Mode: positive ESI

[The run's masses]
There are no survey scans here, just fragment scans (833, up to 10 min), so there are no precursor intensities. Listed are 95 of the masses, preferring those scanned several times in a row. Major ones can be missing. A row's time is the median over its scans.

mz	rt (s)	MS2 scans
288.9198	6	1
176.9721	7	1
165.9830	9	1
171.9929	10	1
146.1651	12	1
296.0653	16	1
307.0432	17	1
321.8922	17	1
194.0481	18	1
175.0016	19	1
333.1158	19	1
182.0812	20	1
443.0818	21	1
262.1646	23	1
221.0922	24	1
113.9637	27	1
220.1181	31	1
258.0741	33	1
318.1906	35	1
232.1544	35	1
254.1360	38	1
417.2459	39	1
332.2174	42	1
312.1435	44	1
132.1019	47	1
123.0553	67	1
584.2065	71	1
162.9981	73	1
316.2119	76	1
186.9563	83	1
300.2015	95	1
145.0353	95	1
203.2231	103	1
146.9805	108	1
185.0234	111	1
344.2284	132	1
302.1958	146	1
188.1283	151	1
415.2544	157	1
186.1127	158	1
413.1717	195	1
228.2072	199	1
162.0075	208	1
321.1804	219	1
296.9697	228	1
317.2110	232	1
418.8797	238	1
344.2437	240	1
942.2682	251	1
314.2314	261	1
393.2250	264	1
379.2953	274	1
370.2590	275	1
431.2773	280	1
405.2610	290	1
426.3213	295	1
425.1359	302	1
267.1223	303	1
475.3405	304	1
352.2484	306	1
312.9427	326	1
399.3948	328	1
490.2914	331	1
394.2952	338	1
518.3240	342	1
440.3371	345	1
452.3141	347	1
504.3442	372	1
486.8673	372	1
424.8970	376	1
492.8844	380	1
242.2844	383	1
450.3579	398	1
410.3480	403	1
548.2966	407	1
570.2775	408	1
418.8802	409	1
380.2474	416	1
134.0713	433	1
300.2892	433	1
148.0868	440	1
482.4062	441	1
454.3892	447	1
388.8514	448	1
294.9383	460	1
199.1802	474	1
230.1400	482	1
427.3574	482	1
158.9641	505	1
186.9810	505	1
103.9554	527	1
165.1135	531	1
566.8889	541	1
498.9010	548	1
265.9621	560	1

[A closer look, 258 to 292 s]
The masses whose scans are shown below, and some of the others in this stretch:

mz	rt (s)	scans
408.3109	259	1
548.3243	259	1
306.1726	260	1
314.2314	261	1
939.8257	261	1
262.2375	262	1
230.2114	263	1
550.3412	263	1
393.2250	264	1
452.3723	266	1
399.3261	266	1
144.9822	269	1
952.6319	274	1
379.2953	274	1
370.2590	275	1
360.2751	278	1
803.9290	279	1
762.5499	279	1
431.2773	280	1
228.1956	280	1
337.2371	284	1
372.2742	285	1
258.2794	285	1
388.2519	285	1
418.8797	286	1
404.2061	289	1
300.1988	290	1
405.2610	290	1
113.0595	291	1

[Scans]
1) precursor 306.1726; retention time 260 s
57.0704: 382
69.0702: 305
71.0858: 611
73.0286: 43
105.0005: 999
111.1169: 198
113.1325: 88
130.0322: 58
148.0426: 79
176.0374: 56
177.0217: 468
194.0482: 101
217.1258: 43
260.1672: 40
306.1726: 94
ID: C14H28NO4S+; most likely C14H27NO4S as [M+H]+. No structure assigned. Class: Carboxylic acids and derivatives.
Candidates for C14H27NO4S [M+H]+, with the chance of each:
  CCCCC(CC)COC(=O)CCSCC(N)C(=O)O (in silico) 18%
  CC(C)CCCCCOC(=O)CCSCC(N)C(=O)O (in silico) 3%
  CCCCCCCCOC(=O)CCSCC(N)C(=O)O (in silico) 3%
  other 76%
Peak formulas, by exact mass:
  57.0704: C4H9+
  69.0702: C5H9+
  71.0858: C5H11+
  73.0286: C3H5O2+
  105.0005: C3H5O2S+
  111.1169: C8H15+ (C6H13NO4S lost)
  113.1325: C8H17+ (C6H11NO4S lost)
  130.0322: C5H8NOS+ (C9H20O3 lost)
  148.0426: C5H10NO2S+ (C9H18O2 lost)
  176.0374: C6H10NO3S+ (C8H18O lost)
  177.0217: C6H9O4S+ (C8H19N lost)
  194.0482: C6H12NO4S+ (C8H16 lost)
  217.1258: C11H21O2S+ (C3H7NO2 lost)
  260.1672: C13H26NO2S+ (CH2O2 lost)
  306.1726: C14H28NO4S+ (precursor)

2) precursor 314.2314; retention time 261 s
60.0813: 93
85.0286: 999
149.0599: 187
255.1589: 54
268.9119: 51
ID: [M+H]+ of CAR 10:1, C17H31NO4 (rule-based lipid annotation). Double-bond position and branching are not determined.
Peak formulas, by exact mass:
  60.0813: C3H10N+
  85.0286: C4H5O2+
  149.0599: C9H9O2+
  255.1589: C14H23O4+ (C3H9N lost)

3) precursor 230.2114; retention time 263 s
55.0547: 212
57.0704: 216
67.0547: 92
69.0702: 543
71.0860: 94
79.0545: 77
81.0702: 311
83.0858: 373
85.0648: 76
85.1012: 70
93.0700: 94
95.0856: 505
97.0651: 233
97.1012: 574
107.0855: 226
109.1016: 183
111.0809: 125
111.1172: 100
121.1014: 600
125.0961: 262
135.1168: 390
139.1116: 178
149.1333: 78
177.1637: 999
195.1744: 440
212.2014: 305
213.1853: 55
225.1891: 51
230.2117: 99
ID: C13H28NO2+; most likely C13H27NO2 as [M+H]+. No structure assigned. Class: Fatty Acyls.
Candidates for C13H27NO2 [M+H]+, with the chance of each:
  NC(=O)CCCCCCCCCCCCO (in silico) 7%
  13-amino-tridecanoic acid, NCCCCCCCCCCCCC(=O)O 5%
  12-aminotridecanoic acid, CC(N)CCCCCCCCCCC(=O)O 5%
  other 83%
Peak formulas, by exact mass:
  55.0547: C4H7+ (C9H21NO2 lost)
  57.0704: C4H9+ (C9H19NO2 lost)
  67.0547: C5H7+
  69.0702: C5H9+ (C8H19NO2 lost)
  71.0860: C5H11+ (C8H17NO2 lost)
  79.0545: C6H7+
  81.0702: C6H9+
  83.0858: C6H11+ (C7H17NO2 lost)
  85.0648: C5H9O+ (C8H19NO lost)
  85.1012: C6H13+ (C7H15NO2 lost)
  93.0700: C7H9+
  95.0856: C7H11+
  97.0651: C6H9O+
  97.1012: C7H13+ (C6H15NO2 lost)
  107.0855: C8H11+
  109.1016: C8H13+
  111.0809: C7H11O+
  111.1172: C8H15+ (C5H13NO2 lost)
  121.1014: C9H13+
  125.0961: C8H13O+
  135.1168: C10H15+
  149.1333: C11H17+
  177.1637: C13H21+ (2 H2O + NH3 lost)
  195.1744: C13H23O+ (H2O + NH3 lost)
  212.2014: C13H26NO+ (H2O lost)
  213.1853: C13H25O2+ (NH3 lost)
  230.2117: C13H28NO2+ (precursor)

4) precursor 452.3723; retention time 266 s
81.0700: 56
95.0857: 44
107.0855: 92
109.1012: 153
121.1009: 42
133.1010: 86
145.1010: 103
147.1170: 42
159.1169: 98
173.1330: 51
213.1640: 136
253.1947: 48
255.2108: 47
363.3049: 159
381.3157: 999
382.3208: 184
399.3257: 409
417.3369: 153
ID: Level 3: related to the [M+NH4]+ ion of trihydroxycholestanoic acid, CC(CCCC(C)C1CCC2C3C(O)CC4CC(O)CCC4(C)C3CC(O)C12C)C(=O)O, with -O (-15.9949 Da). So [M+NH4]+ of C27H46O4. Probably one oxygen fewer (a deoxy form); the site is not known. The formula is firmer than the structure.
Peak formulas, by exact mass:
  81.0700: C6H9+
  95.0857: C7H11+
  107.0855: C8H11+
  109.1012: C8H13+
  121.1009: C9H13+
  133.1010: C10H13+
  145.1010: C11H13+
  147.1170: C11H15+
  159.1169: C12H15+
  173.1330: C13H17+
  213.1640: C16H21+
  363.3049: C27H39+
  381.3157: C27H41O+
  399.3257: C27H43O2+ (2 H2O + NH3 lost)
  417.3369: C27H45O3+ (H2O + NH3 lost)

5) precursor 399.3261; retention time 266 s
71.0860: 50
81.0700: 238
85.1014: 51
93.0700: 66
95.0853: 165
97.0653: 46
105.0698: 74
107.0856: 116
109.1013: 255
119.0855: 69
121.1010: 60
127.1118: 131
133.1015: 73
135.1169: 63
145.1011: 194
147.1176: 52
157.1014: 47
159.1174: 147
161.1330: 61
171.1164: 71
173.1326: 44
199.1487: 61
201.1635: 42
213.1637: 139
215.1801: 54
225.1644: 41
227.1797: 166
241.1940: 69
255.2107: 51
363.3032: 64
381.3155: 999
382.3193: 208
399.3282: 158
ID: Elutes with scan 4, and together they fit one molecule, C27H46O4, as [M+NH4]+ there and [M+H-2H2O]+ here. That would make the ion C27H43O2+.
Peak formulas, by exact mass:
  71.0860: C5H11+
  81.0700: C6H9+
  85.1014: C6H13+
  93.0700: C7H9+
  95.0853: C7H11+
  97.0653: C6H9O+
  105.0698: C8H9+
  107.0856: C8H11+
  109.1013: C8H13+
  119.0855: C9H11+
  121.1010: C9H13+
  127.1118: C8H15O+
  133.1015: C10H13+
  135.1169: C10H15+
  145.1011: C11H13+
  147.1176: C11H15+
  157.1014: C12H13+
  159.1174: C12H15+
  161.1330: C12H17+
  171.1164: C13H15+
  173.1326: C13H17+
  199.1487: C15H19+
  201.1635: C15H21+ (C12H22O2 lost)
  213.1637: C16H21+ (C11H22O2 lost)
  215.1801: C16H23+ (C11H20O2 lost)
  225.1644: C17H21+ (C10H22O2 lost)
  227.1797: C17H23+ (C10H20O2 lost)
  255.2107: C19H27+ (C8H16O2 lost)
  381.3155: C27H41O+ (H2O lost)
  399.3282: C27H43O2+ (precursor)

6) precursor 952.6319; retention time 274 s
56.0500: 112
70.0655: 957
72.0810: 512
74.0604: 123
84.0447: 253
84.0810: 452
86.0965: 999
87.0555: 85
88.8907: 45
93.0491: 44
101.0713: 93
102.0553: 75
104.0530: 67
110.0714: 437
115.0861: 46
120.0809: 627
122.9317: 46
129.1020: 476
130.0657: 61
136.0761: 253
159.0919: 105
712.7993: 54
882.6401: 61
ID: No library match. No formula scored well. By mass alone: 159.0919 C10H11N2+, 136.0761 C8H10NO+, 130.0657 C9H8N+, 129.1020 C6H13N2O+, 120.0809 C8H10N+, 110.0714 C5H8N3+, 102.0553 C4H8NO2+, 101.0713 C4H9N2O+, 87.0555 C3H7N2O+, 86.0965 C5H12N+, 84.0810 C5H10N+, 84.0447 C4H6NO+, 74.0604 C3H8NO+, 72.0810 C4H10N+, 70.0655 C4H8N+, 56.0500 C3H6N+. Often a marker: 136.0761 (tyrosine immonium), 120.0809 (phenylalanine immonium), 110.0714 (histidine immonium); isomers are possible.

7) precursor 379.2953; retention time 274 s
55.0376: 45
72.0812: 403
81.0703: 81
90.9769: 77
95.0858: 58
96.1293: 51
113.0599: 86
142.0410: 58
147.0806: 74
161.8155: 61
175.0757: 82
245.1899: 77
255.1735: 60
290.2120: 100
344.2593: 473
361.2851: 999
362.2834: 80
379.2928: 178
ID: C22H39N2O3+; most likely C22H38N2O3 as [M+H]+. No structure assigned.
Peak formulas, by exact mass:
  72.0812: C4H10N+
  81.0703: C6H9+
  95.0858: C7H11+
  113.0599: C6H9O2+
  147.0806: C10H11O+
  175.0757: C11H11O2+
  245.1899: C17H25O+ (C5H14N2O2 lost)
  290.2120: C18H28NO2+ (C4H11NO lost)
  344.2593: C22H34NO2+ (H2O + NH3 lost)
  361.2851: C22H37N2O2+ (H2O lost)
  379.2928: C22H39N2O3+ (precursor)

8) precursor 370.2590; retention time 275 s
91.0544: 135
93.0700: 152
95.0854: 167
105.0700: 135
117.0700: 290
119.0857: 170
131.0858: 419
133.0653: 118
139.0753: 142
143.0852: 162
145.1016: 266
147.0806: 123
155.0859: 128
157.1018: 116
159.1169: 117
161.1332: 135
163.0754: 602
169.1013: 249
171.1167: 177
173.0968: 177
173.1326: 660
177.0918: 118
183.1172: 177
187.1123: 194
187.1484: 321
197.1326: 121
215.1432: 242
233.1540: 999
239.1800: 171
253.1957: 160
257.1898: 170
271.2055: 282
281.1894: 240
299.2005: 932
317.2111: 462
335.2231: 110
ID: The ion is C20H36NO5+. Class: Fatty Acyls.
Peak formulas, by exact mass:
  91.0544: C7H7+
  93.0700: C7H9+
  95.0854: C7H11+
  105.0700: C8H9+
  117.0700: C9H9+
  119.0857: C9H11+
  131.0858: C10H11+
  133.0653: C9H9O+
  139.0753: C8H11O2+
  143.0852: C11H11+
  145.1016: C11H13+
  147.0806: C10H11O+
  155.0859: C12H11+
  157.1018: C12H13+
  159.1169: C12H15+
  161.1332: C12H17+
  163.0754: C10H11O2+
  169.1013: C13H13+
  171.1167: C13H15+
  173.0968: C12H13O+
  173.1326: C13H17+
  177.0918: C11H13O2+
  183.1172: C14H15+
  187.1123: C13H15O+
  187.1484: C14H19+
  197.1326: C15H17+
  239.1800: C18H23+
  253.1957: C19H25+
  257.1898: C18H25O+
  271.2055: C19H27O+
  281.1894: C20H25O+
  299.2005: C20H27O2+
  317.2111: C20H29O3+ (2 H2O + NH3 lost)
  335.2231: C20H31O4+ (H2O + NH3 lost)

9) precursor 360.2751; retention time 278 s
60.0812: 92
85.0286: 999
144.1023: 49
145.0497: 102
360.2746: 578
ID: CAR 12:0;O, C19H37NO5, [M+H]+; acylcarnitine by its class-specific fragments. The places of the oxygens and of any double bond are not determined.
Peak formulas, by exact mass:
  60.0812: C3H10N+
  85.0286: C4H5O2+
  144.1023: C7H14NO2+
  145.0497: C6H9O4+
  360.2746: C19H38NO5+ (precursor)

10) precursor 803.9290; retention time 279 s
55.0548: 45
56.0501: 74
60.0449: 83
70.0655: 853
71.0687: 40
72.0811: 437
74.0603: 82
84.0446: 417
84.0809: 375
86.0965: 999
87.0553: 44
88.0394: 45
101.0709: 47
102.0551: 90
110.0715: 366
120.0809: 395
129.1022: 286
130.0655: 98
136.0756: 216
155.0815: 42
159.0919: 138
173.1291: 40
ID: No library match. No formula scored well. By mass alone: 159.0919 C10H11N2+, 136.0756 C8H10NO+, 130.0655 C9H8N+, 129.1022 C6H13N2O+, 120.0809 C8H10N+, 110.0715 C5H8N3+, 102.0551 C4H8NO2+, 86.0965 C5H12N+, 84.0809 C5H10N+, 84.0446 C4H6NO+, 74.0603 C3H8NO+, 72.0811 C4H10N+, 70.0655 C4H8N+, 60.0449 C2H6NO+, 56.0501 C3H6N+. Often a marker: 136.0756 (tyrosine immonium), 120.0809 (phenylalanine immonium), 110.0715 (histidine immonium); isomers are possible.

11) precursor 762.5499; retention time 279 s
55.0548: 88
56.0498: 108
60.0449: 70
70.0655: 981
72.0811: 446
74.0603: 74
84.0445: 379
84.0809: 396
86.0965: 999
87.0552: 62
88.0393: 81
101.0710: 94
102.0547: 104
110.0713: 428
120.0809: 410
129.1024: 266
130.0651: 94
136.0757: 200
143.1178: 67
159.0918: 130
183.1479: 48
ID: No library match. No formula scored well. By mass alone: 159.0918 C10H11N2+, 143.1178 C7H15N2O+, 136.0757 C8H10NO+, 130.0651 C9H8N+, 129.1024 C6H13N2O+, 120.0809 C8H10N+, 110.0713 C5H8N3+, 102.0547 C4H8NO2+, 101.0710 C4H9N2O+, 88.0393 C3H6NO2+, 87.0552 C3H7N2O+, 86.0965 C5H12N+, 84.0809 C5H10N+, 84.0445 C4H6NO+, 74.0603 C3H8NO+, 72.0811 C4H10N+, 70.0655 C4H8N+, 60.0449 C2H6NO+, 56.0498 C3H6N+, 55.0548 C4H7+. Often a marker: 136.0757 (tyrosine immonium), 120.0809 (phenylalanine immonium), 110.0713 (histidine immonium); isomers are possible.

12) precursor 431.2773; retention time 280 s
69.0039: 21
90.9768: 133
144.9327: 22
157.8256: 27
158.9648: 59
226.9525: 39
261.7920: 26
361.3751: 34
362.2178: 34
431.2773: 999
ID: The ion is C24H40NaO5+. A better scan would help confirm this.

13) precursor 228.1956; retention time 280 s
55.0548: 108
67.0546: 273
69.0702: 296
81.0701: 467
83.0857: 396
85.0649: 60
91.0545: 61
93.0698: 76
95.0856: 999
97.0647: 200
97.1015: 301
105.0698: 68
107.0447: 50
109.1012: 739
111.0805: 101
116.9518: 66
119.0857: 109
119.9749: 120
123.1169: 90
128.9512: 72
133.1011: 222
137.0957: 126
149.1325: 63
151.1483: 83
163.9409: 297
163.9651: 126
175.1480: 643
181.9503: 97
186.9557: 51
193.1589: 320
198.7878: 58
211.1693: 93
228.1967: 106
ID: The ion is C13H26NO2+.
Peak formulas, by exact mass:
  55.0548: C4H7+ (C9H19NO2 lost)
  67.0546: C5H7+ (C8H19NO2 lost)
  69.0702: C5H9+ (C8H17NO2 lost)
  81.0701: C6H9+ (C7H17NO2 lost)
  83.0857: C6H11+ (C7H15NO2 lost)
  85.0649: C5H9O+ (C8H17NO lost)
  91.0545: C7H7+
  93.0698: C7H9+
  95.0856: C7H11+ (C6H15NO2 lost)
  97.0647: C6H9O+ (C7H17NO lost)
  97.1015: C7H13+ (C6H13NO2 lost)
  105.0698: C8H9+
  109.1012: C8H13+ (C5H13NO2 lost)
  111.0805: C7H11O+ (C6H15NO lost)
  119.0857: C9H11+
  123.1169: C9H15+ (C4H11NO2 lost)
  133.1011: C10H13+
  149.1325: C11H17+
  151.1483: C11H19+ (C2H7NO2 lost)
  175.1480: C13H19+ (2 H2O + NH3 lost)
  193.1589: C13H21O+ (H2O + NH3 lost)
  211.1693: C13H23O2+ (NH3 lost)
  228.1967: C13H26NO2+ (precursor)

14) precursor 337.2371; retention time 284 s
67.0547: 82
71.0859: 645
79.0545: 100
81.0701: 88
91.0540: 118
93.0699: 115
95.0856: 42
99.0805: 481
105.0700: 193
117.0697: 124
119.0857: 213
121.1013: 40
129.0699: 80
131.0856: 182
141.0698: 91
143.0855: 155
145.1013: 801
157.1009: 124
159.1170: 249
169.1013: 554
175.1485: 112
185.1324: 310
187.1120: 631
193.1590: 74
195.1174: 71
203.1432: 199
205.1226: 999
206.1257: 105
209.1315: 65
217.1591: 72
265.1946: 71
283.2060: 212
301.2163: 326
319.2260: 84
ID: The ion is C20H33O4+.
Candidates, with the chance of each:
  13,14-dihydro-15-keto-PGF2alpha (LMFA03010027), CCCCCC(=O)CCC1C(O)CC(O)C1CC=CCCCC(=O)O as [M+H-H2O]+ 6%
  CCCCCC(=O)CC1C(O)CC2CC(=CCCCC(=O)O)CC21 as [M+H]+ 4%
  other 90%
Peak formulas, by exact mass:
  67.0547: C5H7+
  71.0859: C5H11+
  79.0545: C6H7+
  81.0701: C6H9+
  91.0540: C7H7+
  93.0699: C7H9+
  95.0856: C7H11+
  99.0805: C6H11O+
  105.0700: C8H9+
  117.0697: C9H9+
  119.0857: C9H11+
  121.1013: C9H13+
  129.0699: C10H9+
  131.0856: C10H11+
  141.0698: C11H9+
  143.0855: C11H11+
  145.1013: C11H13+ (C9H20O4 lost)
  157.1009: C12H13+
  159.1170: C12H15+ (C8H18O4 lost)
  169.1013: C13H13+
  175.1485: C13H19+ (C7H14O4 lost)
  185.1324: C14H17+
  193.1590: C13H21O+ (C7H12O3 lost)
  203.1432: C14H19O+ (C6H14O3 lost)
  205.1226: C13H17O2+ (C7H16O2 lost)
  217.1591: C15H21O+ (C5H12O3 lost)
  265.1946: C20H25+
  283.2060: C20H27O+ (3 H2O lost)
  301.2163: C20H29O2+ (2 H2O lost)
  319.2260: C20H31O3+ (H2O lost)

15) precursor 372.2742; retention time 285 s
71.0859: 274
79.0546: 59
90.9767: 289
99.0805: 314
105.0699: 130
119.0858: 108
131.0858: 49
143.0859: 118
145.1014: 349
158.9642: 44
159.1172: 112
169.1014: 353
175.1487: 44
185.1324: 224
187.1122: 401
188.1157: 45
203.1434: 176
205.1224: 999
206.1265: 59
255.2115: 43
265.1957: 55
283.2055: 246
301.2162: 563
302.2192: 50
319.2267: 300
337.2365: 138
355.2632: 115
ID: The ion is C20H38NO5+. Class: Fatty Acyls.
Peak formulas, by exact mass:
  71.0859: C5H11+
  79.0546: C6H7+
  99.0805: C6H11O+
  105.0699: C8H9+
  119.0858: C9H11+
  131.0858: C10H11+
  143.0859: C11H11+
  145.1014: C11H13+
  159.1172: C12H15+
  169.1014: C13H13+
  175.1487: C13H19+
  185.1324: C14H17+
  187.1122: C13H15O+
  203.1434: C14H19O+
  255.2115: C19H27+
  283.2055: C20H27O+
  301.2162: C20H29O2+
  319.2267: C20H31O3+ (2 H2O + NH3 lost)
  337.2365: C20H33O4+ (H2O + NH3 lost)

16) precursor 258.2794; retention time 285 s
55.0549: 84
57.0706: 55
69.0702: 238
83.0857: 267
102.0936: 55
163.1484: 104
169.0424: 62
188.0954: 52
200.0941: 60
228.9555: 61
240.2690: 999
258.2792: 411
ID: C16H36NO+; most likely C16H35NO as [M+H]+. No structure assigned.
Candidates for C16H35NO [M+H]+, with the chance of each:
  1-aminohexadecan-2-ol, CCCCCCCCCCCCCCC(O)CN 22%
  CCCCCCCCCCCCC(O)CCCN (in silico) 3%
  other 75%
Peak formulas, by exact mass:
  55.0549: C4H7+
  57.0706: C4H9+
  69.0702: C5H9+
  83.0857: C6H11+
  240.2690: C16H34N+ (H2O lost)
  258.2792: C16H36NO+ (precursor)

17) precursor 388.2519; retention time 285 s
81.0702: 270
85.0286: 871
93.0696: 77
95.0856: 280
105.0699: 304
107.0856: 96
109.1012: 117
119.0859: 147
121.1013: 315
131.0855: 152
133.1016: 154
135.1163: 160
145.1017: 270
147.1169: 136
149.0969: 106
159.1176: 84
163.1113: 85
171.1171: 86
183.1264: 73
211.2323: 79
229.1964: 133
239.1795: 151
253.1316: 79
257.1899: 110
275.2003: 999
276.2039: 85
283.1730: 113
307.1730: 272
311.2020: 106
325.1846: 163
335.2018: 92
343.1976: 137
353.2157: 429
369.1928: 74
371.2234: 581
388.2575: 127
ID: Tentative composition C20H38NO4S+. A better scan would help confirm this.
Peak formulas, by exact mass:
  81.0702: C6H9+
  85.0286: C4H5O2+
  93.0696: C7H9+
  95.0856: C7H11+
  105.0699: C8H9+
  107.0856: C8H11+
  109.1012: C8H13+
  119.0859: C9H11+
  121.1013: C9H13+
  131.0855: C10H11+
  133.1016: C10H13+
  135.1163: C10H15+
  145.1017: C11H13+
  147.1169: C11H15+
  149.0969: C10H13O+
  159.1176: C12H15+
  163.1113: C11H15O+
  171.1171: C13H15+
  239.1795: C18H23+
  257.1899: C18H25O+
  275.2003: C18H27O2+
  283.1730: C16H27O2S+ (C4H11NO2 lost)
  307.1730: C18H27O2S+
  353.2157: C20H33O3S+ (H2O + NH3 lost)

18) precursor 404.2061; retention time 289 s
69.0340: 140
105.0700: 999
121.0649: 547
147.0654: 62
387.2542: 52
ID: C22H30NO6+; most likely C22H26O6 as [M+NH4]+. No structure assigned.
Candidates for C22H26O6 [M+NH4]+, with the chance of each:
  Cc1ccc(C2OC3COC(c4ccc(C)cc4)OC3C(C(O)CO)O2)cc1 47%
  Cc1ccc(C2OCC(C(O)C(O)C3COC(c4ccc(C)cc4)O3)O2)cc1 9%
  Cc1ccccc1C1OC2COC(c3ccccc3C)OC2C(C(O)CO)O1 4%
  Cc1ccc(C2OCC(C3OC(c4ccc(C)cc4)OC3C(O)CO)O2)cc1 3%
  other 37%
Peak formulas, by exact mass:
  69.0340: C4H5O+
  105.0700: C8H9+
  121.0649: C8H9O+
  147.0654: C6H11O4+

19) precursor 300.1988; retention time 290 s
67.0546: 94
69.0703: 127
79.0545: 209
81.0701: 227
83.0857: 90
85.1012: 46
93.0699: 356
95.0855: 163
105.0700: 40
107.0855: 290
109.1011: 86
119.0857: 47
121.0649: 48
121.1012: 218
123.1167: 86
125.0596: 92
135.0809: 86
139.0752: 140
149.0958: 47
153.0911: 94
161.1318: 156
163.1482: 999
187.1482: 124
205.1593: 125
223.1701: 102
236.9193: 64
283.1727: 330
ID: The ion is C16H30NO2S+.
Peak formulas, by exact mass:
  67.0546: C5H7+
  69.0703: C5H9+
  79.0545: C6H7+
  81.0701: C6H9+
  83.0857: C6H11+
  85.1012: C6H13+
  93.0699: C7H9+
  95.0855: C7H11+
  105.0700: C8H9+
  107.0855: C8H11+ (C8H19NO2S lost)
  109.1011: C8H13+ (C8H17NO2S lost)
  119.0857: C9H11+
  121.0649: C8H9O+
  121.1012: C9H13+ (C7H17NO2S lost)
  123.1167: C9H15+ (C7H15NO2S lost)
  125.0596: C7H9O2+ (C9H21NS lost)
  135.0809: C9H11O+
  139.0752: C8H11O2+ (C8H19NS lost)
  149.0958: C10H13O+
  153.0911: C9H13O2+ (C7H17NS lost)
  161.1318: C12H17+
  163.1482: C12H19+ (C4H11NO2S lost)
  187.1482: C14H19+
  205.1593: C14H21O+
  223.1701: C14H23O2+ (C2H7NS lost)
  283.1727: C16H27O2S+ (NH3 lost)

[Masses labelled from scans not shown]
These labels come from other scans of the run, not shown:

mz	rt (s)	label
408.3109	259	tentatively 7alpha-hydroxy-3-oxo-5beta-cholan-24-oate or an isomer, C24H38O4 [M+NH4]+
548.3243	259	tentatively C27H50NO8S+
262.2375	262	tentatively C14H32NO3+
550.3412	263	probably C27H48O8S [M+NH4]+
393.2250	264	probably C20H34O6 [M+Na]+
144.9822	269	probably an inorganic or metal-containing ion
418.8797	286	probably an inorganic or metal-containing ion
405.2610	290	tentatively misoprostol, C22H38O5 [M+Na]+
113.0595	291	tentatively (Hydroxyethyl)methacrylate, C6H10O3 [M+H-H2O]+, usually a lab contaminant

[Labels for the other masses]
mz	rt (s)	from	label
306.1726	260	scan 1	probably C14H27NO4S [M+H]+
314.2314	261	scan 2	CAR 10:1, C17H31NO4 [M+H]+
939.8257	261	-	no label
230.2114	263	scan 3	probably C13H27NO2 [M+H]+
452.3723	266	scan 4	probably C27H46O4 [M+NH4]+
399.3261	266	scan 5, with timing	probably [M+H-2H2O]+ of the molecule that gives 452.3723 (C27H46O4)
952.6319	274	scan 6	no label
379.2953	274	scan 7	probably C22H38N2O3 [M+H]+
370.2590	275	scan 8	C20H36NO5+
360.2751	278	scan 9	CAR 12:0;O, C19H37NO5 [M+H]+
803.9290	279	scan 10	no label
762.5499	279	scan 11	no label
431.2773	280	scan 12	probably C24H40NaO5+
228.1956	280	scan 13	C13H26NO2+
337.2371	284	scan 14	C20H33O4+
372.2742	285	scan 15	C20H38NO5+
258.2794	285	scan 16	probably C16H35NO [M+H]+
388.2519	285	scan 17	tentatively C20H38NO4S+
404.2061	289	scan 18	probably C22H26O6 [M+NH4]+
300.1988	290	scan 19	C16H30NO2S+

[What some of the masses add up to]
- At 266 s, 2 masses probably come from one molecule, C27H46O4: 452.3723 [M+NH4]+ and 399.3261 [M+H-2H2O]+.